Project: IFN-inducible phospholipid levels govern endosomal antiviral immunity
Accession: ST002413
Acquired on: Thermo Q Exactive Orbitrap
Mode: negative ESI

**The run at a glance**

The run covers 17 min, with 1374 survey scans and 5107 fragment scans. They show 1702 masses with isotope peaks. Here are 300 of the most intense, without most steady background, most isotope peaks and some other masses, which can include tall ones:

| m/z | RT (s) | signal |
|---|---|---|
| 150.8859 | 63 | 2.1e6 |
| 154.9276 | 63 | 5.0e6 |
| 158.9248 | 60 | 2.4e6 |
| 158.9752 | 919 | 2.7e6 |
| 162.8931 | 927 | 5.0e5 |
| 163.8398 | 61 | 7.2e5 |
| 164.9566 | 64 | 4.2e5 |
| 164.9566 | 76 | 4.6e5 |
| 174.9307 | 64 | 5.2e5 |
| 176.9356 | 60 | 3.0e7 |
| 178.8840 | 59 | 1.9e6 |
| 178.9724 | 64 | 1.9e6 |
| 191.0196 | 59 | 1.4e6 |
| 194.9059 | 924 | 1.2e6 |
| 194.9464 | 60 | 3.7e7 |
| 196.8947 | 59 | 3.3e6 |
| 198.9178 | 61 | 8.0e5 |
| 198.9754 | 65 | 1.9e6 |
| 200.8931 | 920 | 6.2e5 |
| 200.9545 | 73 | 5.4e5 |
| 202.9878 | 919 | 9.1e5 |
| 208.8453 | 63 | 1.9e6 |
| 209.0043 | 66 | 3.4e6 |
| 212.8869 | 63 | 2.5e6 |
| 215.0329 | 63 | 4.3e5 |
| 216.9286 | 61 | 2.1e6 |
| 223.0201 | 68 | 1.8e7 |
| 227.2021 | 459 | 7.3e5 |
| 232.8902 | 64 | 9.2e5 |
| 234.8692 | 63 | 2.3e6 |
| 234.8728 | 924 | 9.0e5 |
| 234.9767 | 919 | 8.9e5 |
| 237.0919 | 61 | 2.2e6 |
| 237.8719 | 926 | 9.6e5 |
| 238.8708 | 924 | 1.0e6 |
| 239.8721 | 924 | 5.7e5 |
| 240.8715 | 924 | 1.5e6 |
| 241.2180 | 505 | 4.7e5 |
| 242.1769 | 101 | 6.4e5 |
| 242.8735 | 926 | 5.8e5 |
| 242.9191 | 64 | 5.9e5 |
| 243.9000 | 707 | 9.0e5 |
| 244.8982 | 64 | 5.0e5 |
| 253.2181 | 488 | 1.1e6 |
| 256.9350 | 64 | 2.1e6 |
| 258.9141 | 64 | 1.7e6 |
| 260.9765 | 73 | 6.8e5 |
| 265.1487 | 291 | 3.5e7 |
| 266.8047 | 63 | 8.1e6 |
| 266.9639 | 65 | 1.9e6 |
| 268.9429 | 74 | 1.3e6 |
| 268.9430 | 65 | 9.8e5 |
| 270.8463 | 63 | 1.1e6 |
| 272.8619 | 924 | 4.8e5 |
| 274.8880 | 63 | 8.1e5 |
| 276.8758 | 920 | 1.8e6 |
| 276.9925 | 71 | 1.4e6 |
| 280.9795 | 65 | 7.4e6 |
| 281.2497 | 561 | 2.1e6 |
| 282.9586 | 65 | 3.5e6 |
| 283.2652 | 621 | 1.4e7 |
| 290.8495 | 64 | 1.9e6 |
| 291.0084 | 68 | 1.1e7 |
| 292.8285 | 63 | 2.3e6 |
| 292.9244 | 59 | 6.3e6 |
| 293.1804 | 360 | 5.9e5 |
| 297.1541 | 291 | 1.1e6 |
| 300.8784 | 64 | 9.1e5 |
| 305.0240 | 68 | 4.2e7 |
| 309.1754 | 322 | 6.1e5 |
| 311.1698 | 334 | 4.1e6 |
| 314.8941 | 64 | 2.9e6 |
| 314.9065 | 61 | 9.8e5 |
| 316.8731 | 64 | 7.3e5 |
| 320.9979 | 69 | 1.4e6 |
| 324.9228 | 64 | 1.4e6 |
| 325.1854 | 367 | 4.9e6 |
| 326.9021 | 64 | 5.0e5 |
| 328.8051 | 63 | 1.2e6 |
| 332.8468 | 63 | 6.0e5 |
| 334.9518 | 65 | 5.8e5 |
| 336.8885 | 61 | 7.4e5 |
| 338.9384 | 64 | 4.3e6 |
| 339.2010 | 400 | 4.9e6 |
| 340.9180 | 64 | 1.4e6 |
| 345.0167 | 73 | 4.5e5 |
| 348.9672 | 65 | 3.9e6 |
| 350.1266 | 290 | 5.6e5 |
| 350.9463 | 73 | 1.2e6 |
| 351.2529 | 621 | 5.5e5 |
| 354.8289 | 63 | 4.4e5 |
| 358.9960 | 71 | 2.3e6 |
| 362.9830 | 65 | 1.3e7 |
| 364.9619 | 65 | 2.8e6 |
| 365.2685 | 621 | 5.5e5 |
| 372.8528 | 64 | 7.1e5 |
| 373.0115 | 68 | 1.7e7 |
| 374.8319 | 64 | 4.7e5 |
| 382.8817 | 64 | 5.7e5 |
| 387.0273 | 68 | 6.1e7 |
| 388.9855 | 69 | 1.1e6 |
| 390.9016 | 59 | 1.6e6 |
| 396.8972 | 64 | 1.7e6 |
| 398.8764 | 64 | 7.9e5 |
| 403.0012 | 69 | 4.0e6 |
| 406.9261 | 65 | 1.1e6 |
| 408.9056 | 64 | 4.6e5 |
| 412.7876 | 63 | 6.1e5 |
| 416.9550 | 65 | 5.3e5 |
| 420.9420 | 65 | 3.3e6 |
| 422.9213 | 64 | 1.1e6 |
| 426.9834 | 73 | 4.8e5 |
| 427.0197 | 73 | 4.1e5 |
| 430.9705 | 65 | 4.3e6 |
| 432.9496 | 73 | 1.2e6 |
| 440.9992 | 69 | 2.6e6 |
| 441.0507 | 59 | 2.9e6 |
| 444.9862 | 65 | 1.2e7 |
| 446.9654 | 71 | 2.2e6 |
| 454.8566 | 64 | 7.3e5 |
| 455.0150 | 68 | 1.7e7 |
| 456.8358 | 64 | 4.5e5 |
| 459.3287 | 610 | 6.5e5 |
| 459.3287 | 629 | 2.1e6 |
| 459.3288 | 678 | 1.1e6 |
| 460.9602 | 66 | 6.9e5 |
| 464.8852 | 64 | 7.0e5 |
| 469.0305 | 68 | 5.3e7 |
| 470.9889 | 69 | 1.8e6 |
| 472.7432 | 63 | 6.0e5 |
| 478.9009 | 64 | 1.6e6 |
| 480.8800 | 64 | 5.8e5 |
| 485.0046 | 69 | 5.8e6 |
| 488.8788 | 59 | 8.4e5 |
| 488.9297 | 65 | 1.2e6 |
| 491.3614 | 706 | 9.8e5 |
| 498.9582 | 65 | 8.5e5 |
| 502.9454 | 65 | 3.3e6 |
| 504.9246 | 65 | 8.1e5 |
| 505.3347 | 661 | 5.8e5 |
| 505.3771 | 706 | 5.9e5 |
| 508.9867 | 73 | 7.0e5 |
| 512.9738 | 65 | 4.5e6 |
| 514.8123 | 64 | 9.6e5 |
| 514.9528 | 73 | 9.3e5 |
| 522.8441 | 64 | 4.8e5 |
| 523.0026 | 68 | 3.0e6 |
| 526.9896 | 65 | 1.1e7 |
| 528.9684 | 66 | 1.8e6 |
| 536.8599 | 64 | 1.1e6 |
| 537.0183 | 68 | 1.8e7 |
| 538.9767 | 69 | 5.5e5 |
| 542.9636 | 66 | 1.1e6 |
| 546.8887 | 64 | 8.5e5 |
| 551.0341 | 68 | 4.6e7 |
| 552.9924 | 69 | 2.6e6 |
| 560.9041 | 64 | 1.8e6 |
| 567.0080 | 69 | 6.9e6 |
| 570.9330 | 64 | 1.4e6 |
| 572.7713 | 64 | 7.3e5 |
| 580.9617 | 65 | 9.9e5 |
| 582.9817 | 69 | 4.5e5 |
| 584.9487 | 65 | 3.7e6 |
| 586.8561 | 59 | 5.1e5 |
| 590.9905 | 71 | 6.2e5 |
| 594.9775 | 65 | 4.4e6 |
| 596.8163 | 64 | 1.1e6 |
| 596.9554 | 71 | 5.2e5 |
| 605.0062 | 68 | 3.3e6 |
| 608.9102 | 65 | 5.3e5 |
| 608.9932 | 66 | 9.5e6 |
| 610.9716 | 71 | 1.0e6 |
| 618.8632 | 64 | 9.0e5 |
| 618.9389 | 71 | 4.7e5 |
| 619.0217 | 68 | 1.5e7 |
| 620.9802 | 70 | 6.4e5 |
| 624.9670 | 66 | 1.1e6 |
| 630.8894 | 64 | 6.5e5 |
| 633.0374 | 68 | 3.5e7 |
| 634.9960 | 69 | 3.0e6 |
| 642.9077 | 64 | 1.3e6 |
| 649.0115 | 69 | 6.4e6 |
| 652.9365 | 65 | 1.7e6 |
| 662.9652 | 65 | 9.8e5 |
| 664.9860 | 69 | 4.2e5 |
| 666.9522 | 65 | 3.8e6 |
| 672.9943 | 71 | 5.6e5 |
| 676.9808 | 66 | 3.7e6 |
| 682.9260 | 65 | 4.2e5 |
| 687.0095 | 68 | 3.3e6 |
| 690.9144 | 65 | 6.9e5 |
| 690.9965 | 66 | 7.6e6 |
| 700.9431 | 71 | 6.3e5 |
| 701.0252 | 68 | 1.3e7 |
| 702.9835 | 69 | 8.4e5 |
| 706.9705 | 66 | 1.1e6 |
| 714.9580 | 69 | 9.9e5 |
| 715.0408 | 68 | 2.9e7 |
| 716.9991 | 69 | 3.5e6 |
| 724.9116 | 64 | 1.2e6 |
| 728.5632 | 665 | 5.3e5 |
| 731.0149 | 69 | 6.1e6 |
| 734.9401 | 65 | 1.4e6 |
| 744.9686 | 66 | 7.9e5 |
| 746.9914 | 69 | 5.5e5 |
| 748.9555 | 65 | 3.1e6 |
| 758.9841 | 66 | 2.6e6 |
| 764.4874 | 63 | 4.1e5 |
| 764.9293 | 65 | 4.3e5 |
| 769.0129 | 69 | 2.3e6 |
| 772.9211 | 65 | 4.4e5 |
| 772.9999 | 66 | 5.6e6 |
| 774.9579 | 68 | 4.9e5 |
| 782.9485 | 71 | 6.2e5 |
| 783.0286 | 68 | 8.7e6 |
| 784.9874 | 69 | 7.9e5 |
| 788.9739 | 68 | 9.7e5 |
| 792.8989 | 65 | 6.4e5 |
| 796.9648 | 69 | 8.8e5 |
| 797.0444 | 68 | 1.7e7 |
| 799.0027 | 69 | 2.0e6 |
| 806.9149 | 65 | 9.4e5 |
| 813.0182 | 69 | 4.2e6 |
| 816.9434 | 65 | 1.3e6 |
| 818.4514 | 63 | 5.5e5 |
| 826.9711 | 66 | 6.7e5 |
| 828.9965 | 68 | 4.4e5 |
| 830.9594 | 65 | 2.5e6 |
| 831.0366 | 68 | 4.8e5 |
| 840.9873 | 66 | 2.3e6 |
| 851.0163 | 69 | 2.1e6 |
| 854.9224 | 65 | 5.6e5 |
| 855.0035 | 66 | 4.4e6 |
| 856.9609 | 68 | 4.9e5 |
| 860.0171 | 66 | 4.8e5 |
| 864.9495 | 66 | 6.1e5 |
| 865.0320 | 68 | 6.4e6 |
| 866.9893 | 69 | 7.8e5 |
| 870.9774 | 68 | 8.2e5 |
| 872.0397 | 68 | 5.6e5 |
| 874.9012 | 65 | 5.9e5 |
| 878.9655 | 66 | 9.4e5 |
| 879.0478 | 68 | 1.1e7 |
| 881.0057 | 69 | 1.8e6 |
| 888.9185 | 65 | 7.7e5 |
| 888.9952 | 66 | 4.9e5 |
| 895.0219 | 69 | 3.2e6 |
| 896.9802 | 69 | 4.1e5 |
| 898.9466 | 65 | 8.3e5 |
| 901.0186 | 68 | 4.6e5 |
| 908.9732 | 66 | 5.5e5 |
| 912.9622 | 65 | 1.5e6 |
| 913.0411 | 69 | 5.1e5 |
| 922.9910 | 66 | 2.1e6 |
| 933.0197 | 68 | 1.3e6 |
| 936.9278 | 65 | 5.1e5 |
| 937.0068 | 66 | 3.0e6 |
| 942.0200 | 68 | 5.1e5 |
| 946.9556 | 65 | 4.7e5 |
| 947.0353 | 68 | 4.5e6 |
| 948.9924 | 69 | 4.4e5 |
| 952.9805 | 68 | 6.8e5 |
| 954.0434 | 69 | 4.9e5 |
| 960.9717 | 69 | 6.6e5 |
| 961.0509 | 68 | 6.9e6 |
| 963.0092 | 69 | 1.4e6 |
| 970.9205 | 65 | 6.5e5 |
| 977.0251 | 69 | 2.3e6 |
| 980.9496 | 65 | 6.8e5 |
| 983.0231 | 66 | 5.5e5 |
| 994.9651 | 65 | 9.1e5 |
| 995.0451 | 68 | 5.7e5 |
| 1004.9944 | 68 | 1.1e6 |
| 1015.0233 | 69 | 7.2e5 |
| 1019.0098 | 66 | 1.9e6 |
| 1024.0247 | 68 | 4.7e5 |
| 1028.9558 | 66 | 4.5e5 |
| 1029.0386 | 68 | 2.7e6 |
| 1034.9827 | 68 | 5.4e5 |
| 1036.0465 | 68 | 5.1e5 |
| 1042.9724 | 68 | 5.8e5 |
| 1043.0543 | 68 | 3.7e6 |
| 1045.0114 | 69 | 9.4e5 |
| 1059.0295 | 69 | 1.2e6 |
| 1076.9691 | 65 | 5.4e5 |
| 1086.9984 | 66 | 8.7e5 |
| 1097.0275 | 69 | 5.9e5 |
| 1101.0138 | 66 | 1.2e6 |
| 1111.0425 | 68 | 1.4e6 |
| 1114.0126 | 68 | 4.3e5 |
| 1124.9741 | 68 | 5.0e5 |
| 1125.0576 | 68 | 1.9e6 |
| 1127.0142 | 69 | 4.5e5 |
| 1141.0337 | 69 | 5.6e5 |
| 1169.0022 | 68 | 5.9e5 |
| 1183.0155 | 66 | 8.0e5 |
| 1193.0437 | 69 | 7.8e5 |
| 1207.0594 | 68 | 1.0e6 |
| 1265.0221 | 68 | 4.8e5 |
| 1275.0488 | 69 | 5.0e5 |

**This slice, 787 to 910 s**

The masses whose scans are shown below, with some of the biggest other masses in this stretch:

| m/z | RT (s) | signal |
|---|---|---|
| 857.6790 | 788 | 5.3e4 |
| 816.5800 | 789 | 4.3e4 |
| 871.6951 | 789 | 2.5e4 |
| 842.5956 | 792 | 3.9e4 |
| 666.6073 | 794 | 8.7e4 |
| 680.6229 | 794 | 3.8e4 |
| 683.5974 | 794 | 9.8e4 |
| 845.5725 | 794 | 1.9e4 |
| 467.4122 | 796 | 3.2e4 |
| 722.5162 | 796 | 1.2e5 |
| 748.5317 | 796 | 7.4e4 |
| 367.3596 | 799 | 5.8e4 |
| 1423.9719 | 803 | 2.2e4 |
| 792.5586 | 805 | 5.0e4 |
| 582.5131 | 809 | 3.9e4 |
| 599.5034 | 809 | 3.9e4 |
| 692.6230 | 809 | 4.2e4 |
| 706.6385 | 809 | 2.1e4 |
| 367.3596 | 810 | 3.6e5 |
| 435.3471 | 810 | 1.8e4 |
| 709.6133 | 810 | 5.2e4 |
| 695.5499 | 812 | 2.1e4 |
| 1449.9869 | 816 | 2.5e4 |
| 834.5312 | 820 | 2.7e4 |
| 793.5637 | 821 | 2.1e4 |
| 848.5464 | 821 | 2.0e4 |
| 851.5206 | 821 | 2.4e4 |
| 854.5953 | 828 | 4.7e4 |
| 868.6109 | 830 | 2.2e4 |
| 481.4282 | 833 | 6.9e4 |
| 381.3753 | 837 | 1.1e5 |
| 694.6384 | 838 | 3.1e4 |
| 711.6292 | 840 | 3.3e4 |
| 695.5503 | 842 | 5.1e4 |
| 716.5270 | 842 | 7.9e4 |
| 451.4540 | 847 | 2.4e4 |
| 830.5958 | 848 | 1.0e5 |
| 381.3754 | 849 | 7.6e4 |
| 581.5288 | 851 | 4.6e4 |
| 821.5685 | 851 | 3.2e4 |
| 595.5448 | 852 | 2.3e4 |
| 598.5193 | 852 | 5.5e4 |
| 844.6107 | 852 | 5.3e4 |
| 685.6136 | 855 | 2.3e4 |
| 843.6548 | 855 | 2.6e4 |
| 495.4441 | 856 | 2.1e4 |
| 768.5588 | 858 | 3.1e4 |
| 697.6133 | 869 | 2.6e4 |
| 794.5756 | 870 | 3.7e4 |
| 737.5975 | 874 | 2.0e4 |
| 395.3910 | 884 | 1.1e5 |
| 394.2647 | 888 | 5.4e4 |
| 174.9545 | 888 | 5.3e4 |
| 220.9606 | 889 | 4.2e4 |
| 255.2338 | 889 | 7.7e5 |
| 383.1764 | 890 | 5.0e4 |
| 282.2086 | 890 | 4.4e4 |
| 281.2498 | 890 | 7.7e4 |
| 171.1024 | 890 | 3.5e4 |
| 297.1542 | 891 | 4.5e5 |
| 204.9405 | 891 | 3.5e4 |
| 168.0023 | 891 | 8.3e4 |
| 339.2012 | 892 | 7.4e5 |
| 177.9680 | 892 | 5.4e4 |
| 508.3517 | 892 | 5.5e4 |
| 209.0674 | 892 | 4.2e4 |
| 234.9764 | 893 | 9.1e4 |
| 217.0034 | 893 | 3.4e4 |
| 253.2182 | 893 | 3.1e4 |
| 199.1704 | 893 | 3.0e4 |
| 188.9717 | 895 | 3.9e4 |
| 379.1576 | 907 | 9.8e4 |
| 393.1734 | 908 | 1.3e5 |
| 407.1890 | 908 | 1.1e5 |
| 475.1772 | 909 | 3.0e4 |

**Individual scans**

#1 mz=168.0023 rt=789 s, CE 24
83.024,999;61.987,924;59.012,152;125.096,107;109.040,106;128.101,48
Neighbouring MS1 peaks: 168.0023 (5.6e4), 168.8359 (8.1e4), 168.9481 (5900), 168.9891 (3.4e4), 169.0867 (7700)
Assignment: No formula scored well. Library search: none.

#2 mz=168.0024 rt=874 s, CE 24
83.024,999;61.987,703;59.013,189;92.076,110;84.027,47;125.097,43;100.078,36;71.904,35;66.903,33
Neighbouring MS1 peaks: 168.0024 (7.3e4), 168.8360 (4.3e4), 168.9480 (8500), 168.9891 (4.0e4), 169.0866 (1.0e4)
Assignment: No formula scored well. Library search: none.

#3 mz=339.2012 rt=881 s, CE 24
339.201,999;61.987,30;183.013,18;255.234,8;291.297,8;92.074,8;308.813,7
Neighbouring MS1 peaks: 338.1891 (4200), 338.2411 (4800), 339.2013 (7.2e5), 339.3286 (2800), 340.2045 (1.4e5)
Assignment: Ion formula probably C19H31O3S-.

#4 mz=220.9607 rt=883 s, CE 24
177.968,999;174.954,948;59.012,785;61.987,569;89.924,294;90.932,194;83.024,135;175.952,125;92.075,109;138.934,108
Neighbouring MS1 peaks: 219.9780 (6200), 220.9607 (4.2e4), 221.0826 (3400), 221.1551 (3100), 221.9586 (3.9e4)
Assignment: Reads as inorganic or metal-containing ion. Estimated probability 0.80.

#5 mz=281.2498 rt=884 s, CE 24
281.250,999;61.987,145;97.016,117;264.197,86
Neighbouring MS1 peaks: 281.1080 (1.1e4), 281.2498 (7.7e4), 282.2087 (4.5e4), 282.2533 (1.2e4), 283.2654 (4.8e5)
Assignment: Ion formula probably C18H33O2-.

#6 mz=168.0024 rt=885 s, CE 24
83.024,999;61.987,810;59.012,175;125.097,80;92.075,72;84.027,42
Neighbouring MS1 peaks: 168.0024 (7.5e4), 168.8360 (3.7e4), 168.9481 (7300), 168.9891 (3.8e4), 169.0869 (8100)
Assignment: No formula scored well. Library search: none.

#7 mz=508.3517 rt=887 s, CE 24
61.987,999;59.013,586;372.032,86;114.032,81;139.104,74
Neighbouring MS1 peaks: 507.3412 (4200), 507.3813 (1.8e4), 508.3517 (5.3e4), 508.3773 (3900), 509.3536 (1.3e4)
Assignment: Ranked ion formulas (unconfirmed): C29H51NO4P- 0.59; C25H50NO9- 0.22. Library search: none.

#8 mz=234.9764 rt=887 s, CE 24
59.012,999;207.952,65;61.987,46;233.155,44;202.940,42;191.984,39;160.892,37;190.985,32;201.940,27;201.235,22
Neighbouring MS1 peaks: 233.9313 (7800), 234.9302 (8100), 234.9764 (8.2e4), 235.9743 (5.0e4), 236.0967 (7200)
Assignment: Ranked ion formulas (unconfirmed): C6H4ClN2O6- 0.75. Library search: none.

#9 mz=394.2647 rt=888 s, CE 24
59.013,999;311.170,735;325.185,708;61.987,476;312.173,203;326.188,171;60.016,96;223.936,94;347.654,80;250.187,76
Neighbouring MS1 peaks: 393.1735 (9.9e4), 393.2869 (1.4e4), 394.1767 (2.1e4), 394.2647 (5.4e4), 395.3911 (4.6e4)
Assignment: Ranked ion formulas (unconfirmed): C19H40NO5S- 0.08. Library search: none.

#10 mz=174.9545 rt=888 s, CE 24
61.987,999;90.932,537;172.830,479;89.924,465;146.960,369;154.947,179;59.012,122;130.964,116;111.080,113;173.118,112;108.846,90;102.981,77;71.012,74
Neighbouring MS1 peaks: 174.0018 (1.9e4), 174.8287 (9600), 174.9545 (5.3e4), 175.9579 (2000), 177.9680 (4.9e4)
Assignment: Reads as inorganic or metal-containing ion. Estimated probability 0.80.

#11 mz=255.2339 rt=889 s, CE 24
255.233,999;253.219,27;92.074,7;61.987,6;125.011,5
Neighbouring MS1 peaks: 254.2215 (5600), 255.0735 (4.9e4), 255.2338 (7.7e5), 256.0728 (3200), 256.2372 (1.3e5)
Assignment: Ion formula probably C16H31O2-.

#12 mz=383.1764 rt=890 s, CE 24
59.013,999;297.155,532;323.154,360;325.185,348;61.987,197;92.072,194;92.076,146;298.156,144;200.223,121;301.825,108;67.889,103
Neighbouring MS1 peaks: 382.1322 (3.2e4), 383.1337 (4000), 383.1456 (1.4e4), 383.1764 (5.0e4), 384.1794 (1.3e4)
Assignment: Neutral losses: C2H4O2 to 323.154. Ranked ion formulas (unconfirmed): C22H24FN2O3- 0.14. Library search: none.

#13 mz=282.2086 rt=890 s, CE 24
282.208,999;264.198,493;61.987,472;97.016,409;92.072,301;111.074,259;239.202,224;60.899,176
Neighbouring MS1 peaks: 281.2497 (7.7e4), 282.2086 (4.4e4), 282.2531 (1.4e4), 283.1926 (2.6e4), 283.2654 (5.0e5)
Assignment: Ion formula probably C16H28NO3-. Estimated probability 0.68.
Assigned peaks: 92.072: C3H10NO2- | 239.202: C15H27O2- | 264.198: C16H26NO2- | 282.208: C16H28NO3- precursor

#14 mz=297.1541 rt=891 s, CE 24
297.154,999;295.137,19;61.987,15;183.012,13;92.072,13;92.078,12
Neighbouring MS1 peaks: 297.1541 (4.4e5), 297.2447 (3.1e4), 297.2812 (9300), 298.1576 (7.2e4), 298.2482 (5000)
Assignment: Ion formula C16H25O3S-; adduct and structure open.

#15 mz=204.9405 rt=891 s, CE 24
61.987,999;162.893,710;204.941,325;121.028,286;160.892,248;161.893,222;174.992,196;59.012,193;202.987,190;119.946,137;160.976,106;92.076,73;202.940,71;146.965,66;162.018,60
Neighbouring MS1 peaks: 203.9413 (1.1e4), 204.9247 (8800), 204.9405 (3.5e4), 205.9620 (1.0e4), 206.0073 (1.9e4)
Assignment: Reads as inorganic or metal-containing ion. Estimated probability 0.80.

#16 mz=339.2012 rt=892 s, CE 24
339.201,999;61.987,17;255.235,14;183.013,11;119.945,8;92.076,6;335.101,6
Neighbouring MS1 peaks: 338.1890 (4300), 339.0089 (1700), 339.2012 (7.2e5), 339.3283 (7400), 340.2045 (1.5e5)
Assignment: Ion formula probably C19H31O3S-. A better scan would help confirm this.

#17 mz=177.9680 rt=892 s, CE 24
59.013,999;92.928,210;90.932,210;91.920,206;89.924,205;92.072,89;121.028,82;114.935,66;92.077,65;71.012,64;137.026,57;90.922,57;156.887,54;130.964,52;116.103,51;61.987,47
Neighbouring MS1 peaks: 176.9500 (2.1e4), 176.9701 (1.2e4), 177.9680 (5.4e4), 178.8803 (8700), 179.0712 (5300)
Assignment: Reads as inorganic or metal-containing ion. Estimated probability 0.80.

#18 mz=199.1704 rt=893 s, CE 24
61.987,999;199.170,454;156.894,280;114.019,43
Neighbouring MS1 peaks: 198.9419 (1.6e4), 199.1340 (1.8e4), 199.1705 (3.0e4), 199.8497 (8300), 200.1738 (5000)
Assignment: Reads as inorganic or metal-containing ion. A better scan would help confirm this. Estimated probability 0.78. The spectrum may be mixed.

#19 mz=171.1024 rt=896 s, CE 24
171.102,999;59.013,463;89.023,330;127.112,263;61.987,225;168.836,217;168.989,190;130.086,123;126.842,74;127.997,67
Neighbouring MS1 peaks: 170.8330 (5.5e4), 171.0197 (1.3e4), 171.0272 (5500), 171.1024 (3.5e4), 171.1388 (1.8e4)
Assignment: Ion formula probably C9H15O3-. The call may need more than this one scan. Estimated probability 0.54. The spectrum may be mixed.
Assigned peaks: 59.013: C2H3O2- | 89.023: C3H5O3- | 127.112: C8H15O- | 171.102: C9H15O3- precursor

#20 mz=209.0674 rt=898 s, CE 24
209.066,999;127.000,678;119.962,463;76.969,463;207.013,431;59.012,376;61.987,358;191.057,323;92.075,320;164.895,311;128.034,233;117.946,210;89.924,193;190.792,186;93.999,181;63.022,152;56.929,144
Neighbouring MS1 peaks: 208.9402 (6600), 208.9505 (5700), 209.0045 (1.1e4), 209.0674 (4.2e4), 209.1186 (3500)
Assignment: Neutral losses: H2O to 191.057. No formula scored well. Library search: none.

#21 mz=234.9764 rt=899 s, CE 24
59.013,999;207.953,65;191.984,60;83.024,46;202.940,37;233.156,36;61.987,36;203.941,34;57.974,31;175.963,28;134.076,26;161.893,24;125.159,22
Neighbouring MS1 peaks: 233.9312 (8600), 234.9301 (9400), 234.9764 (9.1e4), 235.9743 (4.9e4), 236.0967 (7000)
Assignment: Ranked ion formulas (unconfirmed): C6H4ClN2O6- 0.62. If C6H4ClN2O6-: peaks explained: 83.024 C3H3N2O-, 59.013 C2H3O2-. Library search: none.

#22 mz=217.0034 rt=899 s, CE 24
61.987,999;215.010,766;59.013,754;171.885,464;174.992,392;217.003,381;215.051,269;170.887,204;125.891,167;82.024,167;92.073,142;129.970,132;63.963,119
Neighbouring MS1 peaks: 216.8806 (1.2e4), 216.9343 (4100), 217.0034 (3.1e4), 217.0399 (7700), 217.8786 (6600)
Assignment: Neutral losses: C2H2O to 174.992. No formula scored well. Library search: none.

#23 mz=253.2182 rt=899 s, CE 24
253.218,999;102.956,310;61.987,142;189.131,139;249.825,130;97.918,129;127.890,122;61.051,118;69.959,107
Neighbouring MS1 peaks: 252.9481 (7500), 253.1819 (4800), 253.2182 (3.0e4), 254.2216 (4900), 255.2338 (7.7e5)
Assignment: Ion formula probably C16H29O2-. May be an in-source fragment. Much of the strong signal is not assigned to this ion.

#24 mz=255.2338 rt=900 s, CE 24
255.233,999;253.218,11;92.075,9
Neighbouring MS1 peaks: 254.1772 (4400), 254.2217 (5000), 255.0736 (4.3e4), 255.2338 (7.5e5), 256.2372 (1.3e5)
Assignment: C16H31O2-; most likely C16H32O2 as [M-H]-. No structure assigned.

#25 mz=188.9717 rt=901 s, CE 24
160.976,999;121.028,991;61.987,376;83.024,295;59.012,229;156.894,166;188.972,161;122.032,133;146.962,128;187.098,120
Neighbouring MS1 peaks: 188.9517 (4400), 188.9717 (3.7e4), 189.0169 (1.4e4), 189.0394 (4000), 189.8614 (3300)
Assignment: Neutral losses: CO to 160.976, C2H2O to 146.962. No formula scored well. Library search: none.

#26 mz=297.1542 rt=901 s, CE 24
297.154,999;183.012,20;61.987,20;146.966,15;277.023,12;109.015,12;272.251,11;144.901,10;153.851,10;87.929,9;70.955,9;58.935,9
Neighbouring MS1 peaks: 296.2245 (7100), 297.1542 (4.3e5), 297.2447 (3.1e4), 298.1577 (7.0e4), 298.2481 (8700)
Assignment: Ion formula C16H25O3S-; adduct and structure open. A better scan would help confirm this.

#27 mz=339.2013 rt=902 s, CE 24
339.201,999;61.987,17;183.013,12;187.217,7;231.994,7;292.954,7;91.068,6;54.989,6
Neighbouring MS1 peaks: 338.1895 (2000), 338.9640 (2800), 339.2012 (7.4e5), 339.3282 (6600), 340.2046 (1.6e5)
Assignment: Ion formula probably C19H31O3S-. A better scan would help confirm this.

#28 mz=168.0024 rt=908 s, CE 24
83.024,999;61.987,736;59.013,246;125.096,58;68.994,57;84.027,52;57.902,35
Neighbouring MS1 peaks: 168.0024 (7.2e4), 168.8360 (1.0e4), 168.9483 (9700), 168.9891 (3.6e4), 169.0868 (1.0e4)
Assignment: No formula scored well. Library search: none.

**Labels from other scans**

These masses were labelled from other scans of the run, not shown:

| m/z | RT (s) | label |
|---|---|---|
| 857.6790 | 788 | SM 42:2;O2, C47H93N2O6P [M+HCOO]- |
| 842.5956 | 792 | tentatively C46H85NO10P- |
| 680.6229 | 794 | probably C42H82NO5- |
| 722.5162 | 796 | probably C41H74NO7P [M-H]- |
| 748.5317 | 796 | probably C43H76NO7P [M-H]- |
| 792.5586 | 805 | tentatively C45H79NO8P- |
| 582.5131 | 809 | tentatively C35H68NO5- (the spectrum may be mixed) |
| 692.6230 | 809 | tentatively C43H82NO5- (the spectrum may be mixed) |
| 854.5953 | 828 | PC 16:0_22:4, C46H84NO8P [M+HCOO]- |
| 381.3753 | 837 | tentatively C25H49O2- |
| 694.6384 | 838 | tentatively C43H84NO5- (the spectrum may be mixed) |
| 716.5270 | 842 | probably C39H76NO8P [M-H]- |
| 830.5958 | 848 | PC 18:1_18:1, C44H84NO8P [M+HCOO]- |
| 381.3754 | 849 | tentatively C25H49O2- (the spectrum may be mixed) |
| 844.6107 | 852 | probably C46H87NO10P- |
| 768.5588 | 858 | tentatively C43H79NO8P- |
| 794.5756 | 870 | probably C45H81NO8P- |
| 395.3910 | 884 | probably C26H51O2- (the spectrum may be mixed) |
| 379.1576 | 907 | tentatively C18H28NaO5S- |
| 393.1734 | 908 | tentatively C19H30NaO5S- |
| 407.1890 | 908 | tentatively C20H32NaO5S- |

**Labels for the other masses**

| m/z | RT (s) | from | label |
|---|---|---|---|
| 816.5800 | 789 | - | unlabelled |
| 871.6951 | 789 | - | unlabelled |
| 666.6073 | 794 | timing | probably [M+HCOO]- of the molecule that gives 680.6229 (C40H79NO3) |
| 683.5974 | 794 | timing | probably [M+NO3]- of the molecule that gives 680.6229 (C40H79NO3) |
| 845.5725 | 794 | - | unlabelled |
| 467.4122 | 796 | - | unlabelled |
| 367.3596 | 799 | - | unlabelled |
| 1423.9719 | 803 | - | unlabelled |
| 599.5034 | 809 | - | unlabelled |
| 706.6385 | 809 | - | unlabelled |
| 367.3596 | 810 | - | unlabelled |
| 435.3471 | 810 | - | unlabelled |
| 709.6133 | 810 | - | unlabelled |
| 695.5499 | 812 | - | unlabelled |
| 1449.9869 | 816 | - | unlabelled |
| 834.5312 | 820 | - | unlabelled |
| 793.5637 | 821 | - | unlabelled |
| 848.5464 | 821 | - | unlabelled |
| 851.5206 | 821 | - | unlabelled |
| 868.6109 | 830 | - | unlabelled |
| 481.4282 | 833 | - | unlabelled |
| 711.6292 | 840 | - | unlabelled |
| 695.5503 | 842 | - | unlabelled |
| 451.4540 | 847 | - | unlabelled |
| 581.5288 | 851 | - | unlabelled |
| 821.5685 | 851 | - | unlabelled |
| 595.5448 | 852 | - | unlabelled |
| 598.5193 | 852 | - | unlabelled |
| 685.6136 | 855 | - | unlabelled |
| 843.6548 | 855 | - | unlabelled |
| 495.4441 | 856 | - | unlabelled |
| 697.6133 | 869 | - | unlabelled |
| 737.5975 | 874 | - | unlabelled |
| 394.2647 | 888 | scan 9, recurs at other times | unlabelled (perhaps background, or a peak's tail) |
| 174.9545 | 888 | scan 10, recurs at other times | probably an inorganic or metal-containing ion (perhaps background, or a peak's tail) |
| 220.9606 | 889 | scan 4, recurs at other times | probably an inorganic or metal-containing ion (perhaps background, or a peak's tail) |
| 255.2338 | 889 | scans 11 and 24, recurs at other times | probably C16H32O2 [M-H]- (perhaps background, or a peak's tail) |
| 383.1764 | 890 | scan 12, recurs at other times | unlabelled (perhaps background, or a peak's tail) |
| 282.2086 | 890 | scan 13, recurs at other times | tentatively C16H28NO3- (perhaps background, or a peak's tail) |
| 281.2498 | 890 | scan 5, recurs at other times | tentatively C18H33O2- (perhaps background, or a peak's tail) |
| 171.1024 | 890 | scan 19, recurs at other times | tentatively C9H15O3- (the spectrum may be mixed) (perhaps background, or a peak's tail) |
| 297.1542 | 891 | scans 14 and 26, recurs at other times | probably C16H25O3S- (perhaps background, or a peak's tail) |
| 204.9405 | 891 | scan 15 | probably an inorganic or metal-containing ion |
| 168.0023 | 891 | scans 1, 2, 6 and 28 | unlabelled |
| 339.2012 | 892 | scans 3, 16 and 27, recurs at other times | tentatively C19H31O3S- (perhaps background, or a peak's tail) |
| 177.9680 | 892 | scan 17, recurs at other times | probably an inorganic or metal-containing ion (perhaps background, or a peak's tail) |
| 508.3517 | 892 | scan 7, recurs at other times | unlabelled (perhaps background, or a peak's tail) |
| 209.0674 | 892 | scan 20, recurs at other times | unlabelled (perhaps background, or a peak's tail) |
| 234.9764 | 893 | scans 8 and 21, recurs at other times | unlabelled (perhaps background, or a peak's tail) |
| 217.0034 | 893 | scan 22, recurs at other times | unlabelled (perhaps background, or a peak's tail) |
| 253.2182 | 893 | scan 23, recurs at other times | tentatively C16H29O2- (the spectrum may be mixed) (perhaps background, or a peak's tail) |
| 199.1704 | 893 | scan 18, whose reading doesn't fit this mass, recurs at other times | unlabelled (perhaps background, or a peak's tail) |
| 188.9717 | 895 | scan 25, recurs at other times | unlabelled (perhaps background, or a peak's tail) |
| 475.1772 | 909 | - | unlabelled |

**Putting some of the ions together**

- At 794 s, 3 masses probably come from one molecule, C40H79NO3: 680.6229 [M+CH3COO]-, 666.6073 [M+HCOO]- and 683.5974 [M+NO3]-.